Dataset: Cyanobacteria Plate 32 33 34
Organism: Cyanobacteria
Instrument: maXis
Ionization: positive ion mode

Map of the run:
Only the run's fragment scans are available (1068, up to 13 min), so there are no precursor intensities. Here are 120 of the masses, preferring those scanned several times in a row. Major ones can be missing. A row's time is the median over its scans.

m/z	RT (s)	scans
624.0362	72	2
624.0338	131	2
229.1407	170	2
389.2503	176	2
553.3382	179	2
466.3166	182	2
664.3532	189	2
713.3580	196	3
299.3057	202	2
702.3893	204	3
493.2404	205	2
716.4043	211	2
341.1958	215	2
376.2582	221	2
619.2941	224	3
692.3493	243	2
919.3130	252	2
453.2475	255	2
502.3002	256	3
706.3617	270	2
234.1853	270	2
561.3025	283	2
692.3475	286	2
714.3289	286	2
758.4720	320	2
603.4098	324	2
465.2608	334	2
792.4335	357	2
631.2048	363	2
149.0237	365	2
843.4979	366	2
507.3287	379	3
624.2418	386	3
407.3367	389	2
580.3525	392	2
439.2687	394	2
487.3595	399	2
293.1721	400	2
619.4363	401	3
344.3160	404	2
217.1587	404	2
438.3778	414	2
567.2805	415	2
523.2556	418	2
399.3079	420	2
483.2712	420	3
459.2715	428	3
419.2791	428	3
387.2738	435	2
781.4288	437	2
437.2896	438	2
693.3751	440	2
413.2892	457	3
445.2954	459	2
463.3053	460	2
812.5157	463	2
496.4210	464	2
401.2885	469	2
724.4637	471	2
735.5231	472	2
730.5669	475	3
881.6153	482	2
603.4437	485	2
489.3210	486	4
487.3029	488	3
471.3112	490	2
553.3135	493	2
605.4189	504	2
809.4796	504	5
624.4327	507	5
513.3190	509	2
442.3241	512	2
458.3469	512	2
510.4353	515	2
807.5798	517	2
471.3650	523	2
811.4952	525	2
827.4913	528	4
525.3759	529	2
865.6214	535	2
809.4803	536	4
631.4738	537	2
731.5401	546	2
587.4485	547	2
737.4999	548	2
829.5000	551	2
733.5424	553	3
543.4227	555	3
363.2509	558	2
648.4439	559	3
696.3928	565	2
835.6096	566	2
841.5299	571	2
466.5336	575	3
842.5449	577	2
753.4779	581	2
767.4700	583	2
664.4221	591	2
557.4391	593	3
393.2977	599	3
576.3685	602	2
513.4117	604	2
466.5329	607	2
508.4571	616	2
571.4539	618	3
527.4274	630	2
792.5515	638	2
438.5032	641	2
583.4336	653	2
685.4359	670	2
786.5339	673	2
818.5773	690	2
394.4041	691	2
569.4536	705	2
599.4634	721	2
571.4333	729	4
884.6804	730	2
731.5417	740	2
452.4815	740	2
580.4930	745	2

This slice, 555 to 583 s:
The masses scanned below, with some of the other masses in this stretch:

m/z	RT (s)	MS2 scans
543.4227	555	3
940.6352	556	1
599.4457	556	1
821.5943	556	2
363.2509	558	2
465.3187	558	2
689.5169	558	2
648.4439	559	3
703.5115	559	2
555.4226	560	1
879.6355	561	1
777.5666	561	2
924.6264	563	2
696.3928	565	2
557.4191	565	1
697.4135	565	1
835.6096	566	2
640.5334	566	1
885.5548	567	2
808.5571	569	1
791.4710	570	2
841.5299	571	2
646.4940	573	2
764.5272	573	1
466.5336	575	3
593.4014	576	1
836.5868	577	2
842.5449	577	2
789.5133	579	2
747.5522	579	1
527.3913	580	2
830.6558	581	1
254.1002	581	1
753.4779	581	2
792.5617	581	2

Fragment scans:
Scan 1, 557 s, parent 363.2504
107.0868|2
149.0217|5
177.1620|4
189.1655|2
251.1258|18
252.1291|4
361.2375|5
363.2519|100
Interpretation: Ion C20H36NaO4+, likely [M+Na]+ of C20H36O4; structure open. Class: Fatty Acyls.
Possible structures for C20H36O4 [M+Na]+ (probability):
- Bis(2-ethylhexyl), CCCCC(CC)COC(=O)C=CC(=O)OCC(CC)CCCC (25%)
- 2-Butenedioic acid (2Z)-, dioctyl ester, CCCCCCCCOC(=O)C=CC(=O)OCCCCCCCC (11%)
- bis(6-methylheptyl) (Z)-but-2-enedioate, CC(C)CCCCCOC(=O)C=CC(=O)OCCCCCC(C)C (9%)
- bis(3-methylheptyl) but-2-enedioate, CCCCC(C)CCOC(=O)C=CC(=O)OCCC(C)CCCC (5%)
- bis(2,4,4-trimethylpentyl) (E)-but-2-enedioate, CC(COC(=O)C=CC(=O)OCC(C)CC(C)(C)C)CC(C)(C)C (4%)
- something else (46%)
Peak assignments:
- m/z 149.0217 C6H6NaO3+
- m/z 251.1258 C12H20NaO4+
- m/z 363.2519 C20H36NaO4+ (precursor)

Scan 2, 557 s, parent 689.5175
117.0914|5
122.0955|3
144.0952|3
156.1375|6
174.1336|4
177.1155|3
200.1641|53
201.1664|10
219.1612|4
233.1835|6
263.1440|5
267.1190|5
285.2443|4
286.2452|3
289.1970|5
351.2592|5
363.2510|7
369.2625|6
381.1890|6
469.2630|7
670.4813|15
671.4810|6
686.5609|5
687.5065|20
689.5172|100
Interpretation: Fragments with one fitting formula: 174.1336 C6H16N5O+, 117.0914 C6H13O2+. No confident formula. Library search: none.

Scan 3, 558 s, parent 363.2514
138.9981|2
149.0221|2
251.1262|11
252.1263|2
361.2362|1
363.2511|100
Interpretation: Ion C20H36NaO4+, likely [M+Na]+ of C20H36O4; structure open. Class: Fatty Acyls.
Peak assignments:
- m/z 251.1262 C12H20NaO4+
- m/z 363.2511 C20H36NaO4+ (precursor)

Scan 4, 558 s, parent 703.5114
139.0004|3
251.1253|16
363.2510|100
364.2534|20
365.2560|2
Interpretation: Appears at about the same time as scan 1, and together they fit one molecule, C20H36O4, as [M+Na]+ there and [2M+Na]+ here. So this ion is probably C40H72NaO8+.
Peak assignments:
- m/z 251.1253 C12H20NaO4+

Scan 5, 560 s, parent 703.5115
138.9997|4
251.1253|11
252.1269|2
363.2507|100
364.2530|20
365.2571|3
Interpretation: Elutes with scan 1, and the two masses fit one molecule, C20H36O4, as [M+Na]+ there and [2M+Na]+ here. So this ion is probably C40H72NaO8+.
Peak assignments:
- m/z 251.1253 C12H20NaO4+

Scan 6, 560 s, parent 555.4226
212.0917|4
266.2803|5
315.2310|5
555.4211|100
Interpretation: Tentative composition C30H60NaO7+. This ion alone may not settle the call.

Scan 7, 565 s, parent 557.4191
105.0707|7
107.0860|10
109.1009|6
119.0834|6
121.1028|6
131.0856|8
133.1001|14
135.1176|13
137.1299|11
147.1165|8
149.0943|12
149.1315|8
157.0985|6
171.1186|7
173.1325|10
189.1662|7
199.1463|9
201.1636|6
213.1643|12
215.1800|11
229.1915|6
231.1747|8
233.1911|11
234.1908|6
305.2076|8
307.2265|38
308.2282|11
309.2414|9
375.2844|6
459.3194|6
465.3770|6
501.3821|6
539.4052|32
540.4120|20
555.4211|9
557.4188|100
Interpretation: Tentative composition C35H57O5+.

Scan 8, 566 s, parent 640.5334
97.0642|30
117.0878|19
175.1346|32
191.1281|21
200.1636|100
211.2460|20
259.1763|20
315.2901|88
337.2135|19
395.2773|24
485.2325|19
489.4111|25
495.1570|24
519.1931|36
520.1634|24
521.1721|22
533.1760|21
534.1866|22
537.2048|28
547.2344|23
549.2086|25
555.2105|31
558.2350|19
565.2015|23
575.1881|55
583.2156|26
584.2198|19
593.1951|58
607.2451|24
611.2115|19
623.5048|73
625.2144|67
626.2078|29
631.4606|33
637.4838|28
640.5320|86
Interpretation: Precursor loses NH3 to 623.5048. Tentative formulas, best first: C41H70NO4+ 0.09. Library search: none.

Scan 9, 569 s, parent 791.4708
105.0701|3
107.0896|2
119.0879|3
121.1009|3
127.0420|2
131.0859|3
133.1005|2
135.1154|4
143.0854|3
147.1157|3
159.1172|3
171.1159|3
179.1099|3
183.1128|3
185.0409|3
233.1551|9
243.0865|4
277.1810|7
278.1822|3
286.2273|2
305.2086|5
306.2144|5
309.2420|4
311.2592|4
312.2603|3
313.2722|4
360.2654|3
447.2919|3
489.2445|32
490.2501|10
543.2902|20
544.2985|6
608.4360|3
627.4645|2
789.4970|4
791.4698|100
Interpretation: Fragments with one fitting formula: 159.1172 C12H15+, 143.0854 C11H11+, 133.1005 C10H13+, 131.0859 C10H11+, 121.1009 C9H13+, 105.0701 C8H9+. No confident formula. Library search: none.

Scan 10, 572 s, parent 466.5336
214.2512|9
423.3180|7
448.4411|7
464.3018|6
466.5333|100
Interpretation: Tentative composition C32H68N+. A better scan would help confirm this.

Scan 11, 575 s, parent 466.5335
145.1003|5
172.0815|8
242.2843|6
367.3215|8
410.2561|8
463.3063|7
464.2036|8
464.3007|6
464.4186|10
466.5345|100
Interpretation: Tentative composition C32H68N+. A better scan would help confirm this.

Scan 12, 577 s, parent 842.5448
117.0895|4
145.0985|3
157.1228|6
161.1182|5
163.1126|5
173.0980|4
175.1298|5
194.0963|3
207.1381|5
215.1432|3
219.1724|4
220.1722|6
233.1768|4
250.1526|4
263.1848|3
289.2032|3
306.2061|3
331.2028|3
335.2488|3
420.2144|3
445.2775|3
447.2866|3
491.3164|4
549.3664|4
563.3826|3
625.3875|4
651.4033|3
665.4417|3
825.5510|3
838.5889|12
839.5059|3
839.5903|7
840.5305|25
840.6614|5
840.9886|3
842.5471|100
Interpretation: Fragments with one fitting formula: 163.1126 C11H15O+, 157.1228 C9H17O2+. No confident formula. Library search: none.

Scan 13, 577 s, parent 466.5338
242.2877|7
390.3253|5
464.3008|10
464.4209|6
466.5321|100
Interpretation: Tentative composition C32H68N+.

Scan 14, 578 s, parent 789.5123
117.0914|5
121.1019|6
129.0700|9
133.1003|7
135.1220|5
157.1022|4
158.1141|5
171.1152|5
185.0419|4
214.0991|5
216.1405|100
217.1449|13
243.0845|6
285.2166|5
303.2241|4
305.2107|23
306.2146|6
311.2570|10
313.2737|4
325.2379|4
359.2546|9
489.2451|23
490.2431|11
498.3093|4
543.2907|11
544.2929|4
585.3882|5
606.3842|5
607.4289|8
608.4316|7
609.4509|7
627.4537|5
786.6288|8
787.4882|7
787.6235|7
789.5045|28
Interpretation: Fragments with one fitting formula: 129.0700 C10H9+, 121.1019 C9H13+, 117.0914 C6H13O2+. No confident formula. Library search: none.

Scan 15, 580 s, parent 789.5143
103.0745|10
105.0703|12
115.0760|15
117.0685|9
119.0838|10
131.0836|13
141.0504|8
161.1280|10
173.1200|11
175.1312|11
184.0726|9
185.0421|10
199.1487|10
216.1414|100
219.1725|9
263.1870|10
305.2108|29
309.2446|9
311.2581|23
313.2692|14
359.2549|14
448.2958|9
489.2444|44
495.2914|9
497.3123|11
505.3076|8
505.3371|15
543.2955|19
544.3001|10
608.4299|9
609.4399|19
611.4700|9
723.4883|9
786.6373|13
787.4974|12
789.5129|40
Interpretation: Fragments with one fitting formula: 115.0760 C6H11O2+, 105.0703 C8H9+. No confident formula. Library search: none.

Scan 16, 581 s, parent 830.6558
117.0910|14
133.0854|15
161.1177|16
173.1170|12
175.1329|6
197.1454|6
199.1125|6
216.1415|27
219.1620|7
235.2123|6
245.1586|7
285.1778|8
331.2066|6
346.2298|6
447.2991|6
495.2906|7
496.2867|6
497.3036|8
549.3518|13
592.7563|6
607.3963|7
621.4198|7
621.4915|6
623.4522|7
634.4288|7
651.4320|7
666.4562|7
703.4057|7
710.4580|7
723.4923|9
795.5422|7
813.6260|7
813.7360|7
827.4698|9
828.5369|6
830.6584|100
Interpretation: Precursor loses NH3 to 813.6260. Fragments with one fitting formula: 161.1177 C8H17O3+. No confident formula. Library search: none.

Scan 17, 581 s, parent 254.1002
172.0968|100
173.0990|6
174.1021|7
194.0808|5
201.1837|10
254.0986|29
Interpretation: Ion C10H17NNaO5+, likely [M+Na]+ of C10H17NO5; structure open. Class: Carboxylic acids and derivatives. A better scan would help confirm this.
Possible structures for C10H17NO5 [M+Na]+ (probability):
- 2-[acetyl(2-acetyloxyethyl)amino]ethyl acetate, CC(=O)OCCN(CCOC(C)=O)C(C)=O (25%)
- CC(=O)OC1CN2CCC(O)C2C(O)C1O (5%)
- (2-acetamido-3-acetyloxy-2-methylpropyl) acetate, CC(=O)NC(C)(COC(C)=O)COC(C)=O (3%)
- something else (67%)
Peak assignments:
- m/z 172.0968 C8H14NO3+ loss of C2H3NaO2
- m/z 194.0808 C10H12NO3+
- m/z 254.0986 C10H17NNaO5+ (precursor)

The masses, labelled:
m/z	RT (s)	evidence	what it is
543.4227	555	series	probably a PEG-type polymer or detergent, in a series 44.026 Da apart in neutral mass
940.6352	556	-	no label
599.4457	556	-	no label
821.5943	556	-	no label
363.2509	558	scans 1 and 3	probably C20H36O4 [M+Na]+
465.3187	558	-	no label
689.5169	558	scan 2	no label
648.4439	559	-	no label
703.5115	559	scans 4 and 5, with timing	probably [2M+Na]+ of the molecule that gives 363.2509 (C20H36O4)
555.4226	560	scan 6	tentatively C30H60NaO7+
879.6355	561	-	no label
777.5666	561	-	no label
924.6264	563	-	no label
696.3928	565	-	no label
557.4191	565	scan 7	tentatively C35H57O5+
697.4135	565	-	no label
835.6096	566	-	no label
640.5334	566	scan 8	no label
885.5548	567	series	probably a PEG-type polymer or detergent, in a series 44.026 Da apart in neutral mass
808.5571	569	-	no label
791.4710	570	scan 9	no label
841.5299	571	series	probably a PEG-type polymer or detergent, in a series 44.026 Da apart in neutral mass
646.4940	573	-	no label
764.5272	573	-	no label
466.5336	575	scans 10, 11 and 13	tentatively C32H68N+
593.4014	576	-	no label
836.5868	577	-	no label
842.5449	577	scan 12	no label
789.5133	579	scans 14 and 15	no label
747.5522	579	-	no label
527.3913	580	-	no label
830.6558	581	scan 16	no label
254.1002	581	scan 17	probably C10H17NO5 [M+Na]+
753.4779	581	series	probably a PEG-type polymer or detergent, in a series 44.026 Da apart in neutral mass
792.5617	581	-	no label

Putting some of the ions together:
- At 558 s, 2 masses probably come from one molecule, C20H36O4: 363.2509 [M+Na]+ and 703.5115 [2M+Na]+.